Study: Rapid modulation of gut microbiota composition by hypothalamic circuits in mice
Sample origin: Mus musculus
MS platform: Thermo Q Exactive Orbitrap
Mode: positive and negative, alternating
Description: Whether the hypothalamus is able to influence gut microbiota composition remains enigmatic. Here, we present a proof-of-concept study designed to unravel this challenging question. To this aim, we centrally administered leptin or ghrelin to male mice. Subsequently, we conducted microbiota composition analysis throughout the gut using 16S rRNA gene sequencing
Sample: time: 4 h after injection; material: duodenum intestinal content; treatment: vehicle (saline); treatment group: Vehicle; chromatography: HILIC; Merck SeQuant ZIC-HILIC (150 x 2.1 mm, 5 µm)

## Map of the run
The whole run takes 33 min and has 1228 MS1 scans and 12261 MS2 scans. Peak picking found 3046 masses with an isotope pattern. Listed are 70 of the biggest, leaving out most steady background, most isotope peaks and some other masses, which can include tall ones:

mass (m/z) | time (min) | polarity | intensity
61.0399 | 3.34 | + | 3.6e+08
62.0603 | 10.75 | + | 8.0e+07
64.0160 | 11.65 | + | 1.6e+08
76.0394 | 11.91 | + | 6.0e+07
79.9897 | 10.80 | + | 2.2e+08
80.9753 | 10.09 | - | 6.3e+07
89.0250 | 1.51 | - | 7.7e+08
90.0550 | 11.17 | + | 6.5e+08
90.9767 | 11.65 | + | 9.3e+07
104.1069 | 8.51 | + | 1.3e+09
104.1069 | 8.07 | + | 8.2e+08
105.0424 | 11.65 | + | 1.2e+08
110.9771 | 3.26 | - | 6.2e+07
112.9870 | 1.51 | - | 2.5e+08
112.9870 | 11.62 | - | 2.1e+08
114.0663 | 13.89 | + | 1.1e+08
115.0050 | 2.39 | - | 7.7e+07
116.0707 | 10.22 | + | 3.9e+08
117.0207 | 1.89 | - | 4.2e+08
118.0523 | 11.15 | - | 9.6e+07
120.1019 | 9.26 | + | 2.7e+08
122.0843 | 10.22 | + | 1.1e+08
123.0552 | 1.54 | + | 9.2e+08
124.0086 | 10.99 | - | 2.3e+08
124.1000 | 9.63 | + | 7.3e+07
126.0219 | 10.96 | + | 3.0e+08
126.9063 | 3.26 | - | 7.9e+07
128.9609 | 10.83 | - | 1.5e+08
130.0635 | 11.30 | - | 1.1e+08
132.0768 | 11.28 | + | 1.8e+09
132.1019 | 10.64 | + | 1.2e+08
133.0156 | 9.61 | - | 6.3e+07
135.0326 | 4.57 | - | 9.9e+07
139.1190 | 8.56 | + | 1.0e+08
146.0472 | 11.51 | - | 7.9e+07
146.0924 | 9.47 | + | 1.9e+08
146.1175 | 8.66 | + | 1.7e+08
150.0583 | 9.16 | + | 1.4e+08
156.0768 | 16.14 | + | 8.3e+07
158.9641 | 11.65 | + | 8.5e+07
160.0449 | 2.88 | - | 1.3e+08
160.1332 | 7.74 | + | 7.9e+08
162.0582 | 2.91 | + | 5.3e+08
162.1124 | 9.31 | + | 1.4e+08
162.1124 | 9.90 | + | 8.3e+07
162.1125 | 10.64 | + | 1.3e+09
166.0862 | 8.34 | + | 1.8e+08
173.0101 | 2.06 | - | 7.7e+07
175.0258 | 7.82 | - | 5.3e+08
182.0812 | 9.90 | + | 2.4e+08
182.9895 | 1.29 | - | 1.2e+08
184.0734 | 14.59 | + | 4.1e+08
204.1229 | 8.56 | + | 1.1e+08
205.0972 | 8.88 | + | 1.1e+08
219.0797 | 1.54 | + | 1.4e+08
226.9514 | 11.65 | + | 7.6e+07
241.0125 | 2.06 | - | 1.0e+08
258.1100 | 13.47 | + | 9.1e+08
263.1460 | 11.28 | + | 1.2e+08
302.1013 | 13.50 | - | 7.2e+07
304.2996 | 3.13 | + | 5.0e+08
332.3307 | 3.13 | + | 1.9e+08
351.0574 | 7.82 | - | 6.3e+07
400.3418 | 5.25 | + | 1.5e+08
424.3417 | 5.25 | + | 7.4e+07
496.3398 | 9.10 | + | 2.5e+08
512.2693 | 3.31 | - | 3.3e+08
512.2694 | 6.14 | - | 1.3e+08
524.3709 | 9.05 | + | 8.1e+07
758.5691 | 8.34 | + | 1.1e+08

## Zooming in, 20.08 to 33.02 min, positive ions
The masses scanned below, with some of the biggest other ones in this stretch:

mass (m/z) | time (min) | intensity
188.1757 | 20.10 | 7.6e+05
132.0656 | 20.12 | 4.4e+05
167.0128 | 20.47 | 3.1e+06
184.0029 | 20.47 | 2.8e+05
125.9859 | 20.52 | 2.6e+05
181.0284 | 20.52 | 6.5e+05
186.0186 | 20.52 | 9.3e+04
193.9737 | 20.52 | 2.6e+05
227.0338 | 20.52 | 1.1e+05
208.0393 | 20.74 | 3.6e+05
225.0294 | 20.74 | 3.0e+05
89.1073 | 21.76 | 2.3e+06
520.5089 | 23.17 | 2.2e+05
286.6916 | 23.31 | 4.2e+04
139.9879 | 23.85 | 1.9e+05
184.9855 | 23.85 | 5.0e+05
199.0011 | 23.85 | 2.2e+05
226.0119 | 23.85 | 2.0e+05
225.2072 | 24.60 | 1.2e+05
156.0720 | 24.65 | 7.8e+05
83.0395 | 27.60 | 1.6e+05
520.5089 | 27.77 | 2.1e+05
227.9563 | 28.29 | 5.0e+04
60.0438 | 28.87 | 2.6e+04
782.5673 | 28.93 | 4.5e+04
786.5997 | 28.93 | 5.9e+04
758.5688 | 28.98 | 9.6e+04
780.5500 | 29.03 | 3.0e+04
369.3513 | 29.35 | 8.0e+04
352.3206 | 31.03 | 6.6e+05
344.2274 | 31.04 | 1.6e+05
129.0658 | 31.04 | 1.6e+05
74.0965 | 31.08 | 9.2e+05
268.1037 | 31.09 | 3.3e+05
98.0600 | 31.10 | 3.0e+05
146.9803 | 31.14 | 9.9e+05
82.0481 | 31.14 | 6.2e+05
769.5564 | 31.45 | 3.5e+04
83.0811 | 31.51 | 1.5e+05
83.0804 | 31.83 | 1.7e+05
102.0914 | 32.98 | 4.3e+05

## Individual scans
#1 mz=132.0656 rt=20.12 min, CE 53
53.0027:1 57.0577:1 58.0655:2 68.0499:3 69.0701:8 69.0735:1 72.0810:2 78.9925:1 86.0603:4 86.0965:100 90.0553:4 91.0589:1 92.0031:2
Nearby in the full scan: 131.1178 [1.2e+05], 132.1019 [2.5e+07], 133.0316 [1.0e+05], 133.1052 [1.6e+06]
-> Composition C5H10NO3+; not identified further. Some main peaks are unassigned, so the spectrum may be mixed. The spectrum may be mixed.

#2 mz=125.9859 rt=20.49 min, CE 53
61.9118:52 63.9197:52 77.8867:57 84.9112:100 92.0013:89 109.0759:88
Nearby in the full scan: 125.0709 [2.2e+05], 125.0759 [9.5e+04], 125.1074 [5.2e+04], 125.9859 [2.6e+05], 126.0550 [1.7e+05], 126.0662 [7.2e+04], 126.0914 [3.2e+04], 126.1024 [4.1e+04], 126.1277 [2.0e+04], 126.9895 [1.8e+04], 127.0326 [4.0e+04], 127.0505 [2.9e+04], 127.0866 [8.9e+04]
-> Reads as inorganic or metal-containing ion. (p = 0.65) The spectrum may be mixed.

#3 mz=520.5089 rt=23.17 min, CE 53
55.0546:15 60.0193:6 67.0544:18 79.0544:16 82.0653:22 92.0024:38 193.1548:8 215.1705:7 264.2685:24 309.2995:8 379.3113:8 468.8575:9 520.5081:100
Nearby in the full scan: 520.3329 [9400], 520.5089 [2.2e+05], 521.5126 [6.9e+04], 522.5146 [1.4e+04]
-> Assigned product ions: 264.2685 C18H34N+, 82.0653 C5H8N+, 79.0544 C6H7+, 67.0544 C5H7+, 55.0546 C4H7+. Fragments are those of a ceramide. Mass fits Cer 18:1;O2/16:0, C34H67NO3, as [M+H-H2O]+. Double-bond positions are not determined.

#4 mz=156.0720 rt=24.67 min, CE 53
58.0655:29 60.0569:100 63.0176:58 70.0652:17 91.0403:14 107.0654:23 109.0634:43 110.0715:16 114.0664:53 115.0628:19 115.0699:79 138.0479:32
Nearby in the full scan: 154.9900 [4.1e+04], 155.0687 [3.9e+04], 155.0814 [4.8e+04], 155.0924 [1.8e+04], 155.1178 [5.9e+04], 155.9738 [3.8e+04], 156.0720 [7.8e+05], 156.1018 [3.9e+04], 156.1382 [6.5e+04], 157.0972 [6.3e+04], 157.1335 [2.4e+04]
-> No confident formula. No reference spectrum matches.

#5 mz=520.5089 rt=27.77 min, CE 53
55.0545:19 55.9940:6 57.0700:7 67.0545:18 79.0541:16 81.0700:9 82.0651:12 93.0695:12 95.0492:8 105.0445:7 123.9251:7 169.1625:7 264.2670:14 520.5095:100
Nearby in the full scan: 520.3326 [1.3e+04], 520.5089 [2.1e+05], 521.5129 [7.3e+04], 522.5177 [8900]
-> Assigned product ions: 67.0545 C5H7+, 55.0545 C4H7+. A weak lead: Cer 34:1;O2, C34H67NO3, [M+H-H2O]+. (p = 0.65)

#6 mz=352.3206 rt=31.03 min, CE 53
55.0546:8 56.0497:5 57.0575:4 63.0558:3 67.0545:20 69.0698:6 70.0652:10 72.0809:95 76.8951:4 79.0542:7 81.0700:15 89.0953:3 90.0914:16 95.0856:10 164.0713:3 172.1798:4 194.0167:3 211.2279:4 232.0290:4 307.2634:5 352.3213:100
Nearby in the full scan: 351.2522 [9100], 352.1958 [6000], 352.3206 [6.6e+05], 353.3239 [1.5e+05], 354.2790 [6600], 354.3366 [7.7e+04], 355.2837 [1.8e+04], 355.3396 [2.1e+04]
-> Peaks explained: 95.0856 C7H11+, 90.0914 C4H12NO+, 81.0700 C6H9+, 72.0809 C4H10N+, 70.0652 C4H8N+, 67.0545 C5H7+. Tentatively 2-(dimethylamino)ethyl (9Z,12Z)-octadeca-9,12-dienoate, CCCCCC=CCC=CCCCCCCCC(=O)OCCN(C)C or a related isomer (C22H41NO2, [M+H]+). (p = 0.54) Likely class: Fatty Acyls.

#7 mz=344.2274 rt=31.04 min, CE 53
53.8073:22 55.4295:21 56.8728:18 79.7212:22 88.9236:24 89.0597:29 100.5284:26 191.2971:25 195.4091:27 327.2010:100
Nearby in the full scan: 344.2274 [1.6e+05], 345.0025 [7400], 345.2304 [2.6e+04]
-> Neutral losses: NH3 to 327.2010. Peaks explained: 327.2010 C14H31O8+, 89.0597 C4H9O2+. Tentatively heptaethylene glycol, OCCOCCOCCOCCOCCOCCOCCO or a related isomer (C14H30O8, [M+NH4]+). Some main peaks are unassigned, so the spectrum may be mixed.

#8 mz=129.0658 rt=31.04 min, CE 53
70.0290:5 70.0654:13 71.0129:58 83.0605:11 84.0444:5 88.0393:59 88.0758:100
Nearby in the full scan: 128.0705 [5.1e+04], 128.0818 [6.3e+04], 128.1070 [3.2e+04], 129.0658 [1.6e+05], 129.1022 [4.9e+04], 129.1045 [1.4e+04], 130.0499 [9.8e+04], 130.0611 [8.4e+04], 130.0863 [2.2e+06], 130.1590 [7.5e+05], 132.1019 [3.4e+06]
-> Neutral losses: CH2O2 to 83.0605. Composition C5H9N2O2+; not identified further. (p = 1.00) Likely class: Carboxylic acids and derivatives.

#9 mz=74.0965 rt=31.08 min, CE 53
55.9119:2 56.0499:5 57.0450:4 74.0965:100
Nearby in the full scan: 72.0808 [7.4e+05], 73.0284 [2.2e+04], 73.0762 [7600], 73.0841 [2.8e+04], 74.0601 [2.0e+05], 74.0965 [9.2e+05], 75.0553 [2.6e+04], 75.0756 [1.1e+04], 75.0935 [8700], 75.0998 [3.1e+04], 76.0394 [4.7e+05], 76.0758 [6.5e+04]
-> Composition C4H12N+; not identified further. This scan alone may not settle the call.

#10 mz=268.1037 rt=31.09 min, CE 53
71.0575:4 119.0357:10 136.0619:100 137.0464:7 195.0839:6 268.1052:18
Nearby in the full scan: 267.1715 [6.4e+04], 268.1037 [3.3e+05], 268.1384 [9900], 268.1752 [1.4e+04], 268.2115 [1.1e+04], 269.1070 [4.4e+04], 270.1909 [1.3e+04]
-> Neutral losses: C5H8O4 to 136.0619. Fragment formulas: 137.0464 C5H5N4O+, 136.0619 C5H6N5+, 119.0357 C5H3N4+. Likely Adenosine, Nc1ncnc2c1ncn2C1OC(CO)C(O)C1O (C10H13N5O4, [M+H]+). (p = 0.84). Likely class: Purine nucleosides.
Structure candidates for C10H13N5O4 [M+H]+, most likely first:
  Adenosine, Nc1ncnc2c1ncn2C1OC(CO)C(O)C1O, p=0.84
  not listed, p=0.16

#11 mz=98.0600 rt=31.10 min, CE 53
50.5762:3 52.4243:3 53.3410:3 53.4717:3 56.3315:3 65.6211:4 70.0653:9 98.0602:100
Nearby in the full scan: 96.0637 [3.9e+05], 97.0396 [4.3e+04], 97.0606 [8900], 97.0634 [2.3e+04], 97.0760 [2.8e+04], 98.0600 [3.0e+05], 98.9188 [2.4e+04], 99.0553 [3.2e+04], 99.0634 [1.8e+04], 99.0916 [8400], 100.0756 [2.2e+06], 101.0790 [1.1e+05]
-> Neutral losses: CO to 70.0653. Composition C5H8NO+; not identified further. This scan alone may not settle the call.

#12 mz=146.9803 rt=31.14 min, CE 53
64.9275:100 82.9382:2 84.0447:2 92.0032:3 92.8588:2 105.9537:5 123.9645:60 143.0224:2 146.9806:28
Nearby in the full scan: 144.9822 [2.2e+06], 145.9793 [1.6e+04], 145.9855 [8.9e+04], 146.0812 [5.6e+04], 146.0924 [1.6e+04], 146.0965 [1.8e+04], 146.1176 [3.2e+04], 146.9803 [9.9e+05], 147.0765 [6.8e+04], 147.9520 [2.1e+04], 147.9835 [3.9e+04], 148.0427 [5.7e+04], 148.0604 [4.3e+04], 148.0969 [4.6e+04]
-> Reads as inorganic or metal-containing ion. (p = 0.80)

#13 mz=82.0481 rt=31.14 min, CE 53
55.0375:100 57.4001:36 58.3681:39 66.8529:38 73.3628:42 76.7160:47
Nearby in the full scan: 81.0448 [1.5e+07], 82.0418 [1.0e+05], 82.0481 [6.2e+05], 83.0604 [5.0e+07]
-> Neutral losses: HCN to 55.0375. Composition C4H5N2+; not identified further. What was isolated is the M+1 isotope of that ion.

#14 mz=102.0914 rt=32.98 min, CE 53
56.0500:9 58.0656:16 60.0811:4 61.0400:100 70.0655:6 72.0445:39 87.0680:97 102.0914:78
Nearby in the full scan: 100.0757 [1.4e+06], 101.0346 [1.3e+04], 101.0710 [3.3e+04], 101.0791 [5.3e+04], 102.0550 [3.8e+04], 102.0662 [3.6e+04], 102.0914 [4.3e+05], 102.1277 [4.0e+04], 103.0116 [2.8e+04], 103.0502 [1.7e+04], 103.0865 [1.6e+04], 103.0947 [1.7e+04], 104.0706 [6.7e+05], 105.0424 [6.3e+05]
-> Assigned ions: 72.0445 C3H6NO+, 70.0655 C4H8N+, 58.0656 C3H8N+, 56.0500 C3H6N+. Composition C5H12NO+; not identified further. (p = 0.96)

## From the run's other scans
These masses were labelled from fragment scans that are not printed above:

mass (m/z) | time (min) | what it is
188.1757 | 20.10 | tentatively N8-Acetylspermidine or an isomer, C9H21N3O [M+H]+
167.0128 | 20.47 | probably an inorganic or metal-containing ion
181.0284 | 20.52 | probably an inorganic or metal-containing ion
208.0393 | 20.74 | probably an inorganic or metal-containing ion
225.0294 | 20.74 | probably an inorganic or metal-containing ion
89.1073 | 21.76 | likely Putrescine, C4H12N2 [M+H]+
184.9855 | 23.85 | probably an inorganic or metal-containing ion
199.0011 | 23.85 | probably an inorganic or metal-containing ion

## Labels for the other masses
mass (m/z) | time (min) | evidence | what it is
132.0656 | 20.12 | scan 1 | probably C5H10NO3+ (the spectrum may be mixed)
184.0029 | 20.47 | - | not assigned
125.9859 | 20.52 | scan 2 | probably an inorganic or metal-containing ion
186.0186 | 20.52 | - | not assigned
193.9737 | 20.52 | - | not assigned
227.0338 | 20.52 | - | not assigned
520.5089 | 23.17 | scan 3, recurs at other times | Cer 18:1;O2/16:0, C34H67NO3 [M+H-H2O]+ (perhaps background, or a peak's tail)
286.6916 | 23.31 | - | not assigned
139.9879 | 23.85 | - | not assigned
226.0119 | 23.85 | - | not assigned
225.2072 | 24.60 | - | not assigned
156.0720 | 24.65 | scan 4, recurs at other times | not assigned (perhaps background, or a peak's tail)
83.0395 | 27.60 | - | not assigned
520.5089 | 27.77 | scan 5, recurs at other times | tentatively Cer 34:1;O2, C34H67NO3 [M+H-H2O]+ (perhaps background, or a peak's tail)
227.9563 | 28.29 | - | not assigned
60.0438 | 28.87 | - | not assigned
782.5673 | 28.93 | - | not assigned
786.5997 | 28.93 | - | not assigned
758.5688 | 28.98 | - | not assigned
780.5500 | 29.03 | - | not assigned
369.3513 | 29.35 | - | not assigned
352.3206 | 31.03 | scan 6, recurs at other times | tentatively 2-(dimethylamino)ethyl (9Z,12Z)-octadeca-9,12-dienoate or an isomer, C22H41NO2 [M+H]+ (perhaps background, or a peak's tail)
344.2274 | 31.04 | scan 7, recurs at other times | tentatively heptaethylene glycol or an isomer, C14H30O8 [M+NH4]+ (the spectrum may be mixed), usually a lab contaminant (perhaps background, or a peak's tail)
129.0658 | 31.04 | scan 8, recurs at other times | C5H9N2O2+ (perhaps background, or a peak's tail)
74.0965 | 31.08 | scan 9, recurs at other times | probably C4H12N+ (perhaps background, or a peak's tail)
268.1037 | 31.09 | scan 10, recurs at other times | likely Adenosine, C10H13N5O4 [M+H]+ (perhaps background, or a peak's tail)
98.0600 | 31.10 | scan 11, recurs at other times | probably C5H8NO+ (perhaps background, or a peak's tail)
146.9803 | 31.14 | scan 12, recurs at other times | probably an inorganic or metal-containing ion (perhaps background, or a peak's tail)
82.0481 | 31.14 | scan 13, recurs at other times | perhaps an isotope peak of C4H5N2+ (perhaps background, or a peak's tail)
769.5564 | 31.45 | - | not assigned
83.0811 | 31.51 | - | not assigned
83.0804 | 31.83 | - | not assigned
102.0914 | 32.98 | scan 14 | C5H12NO+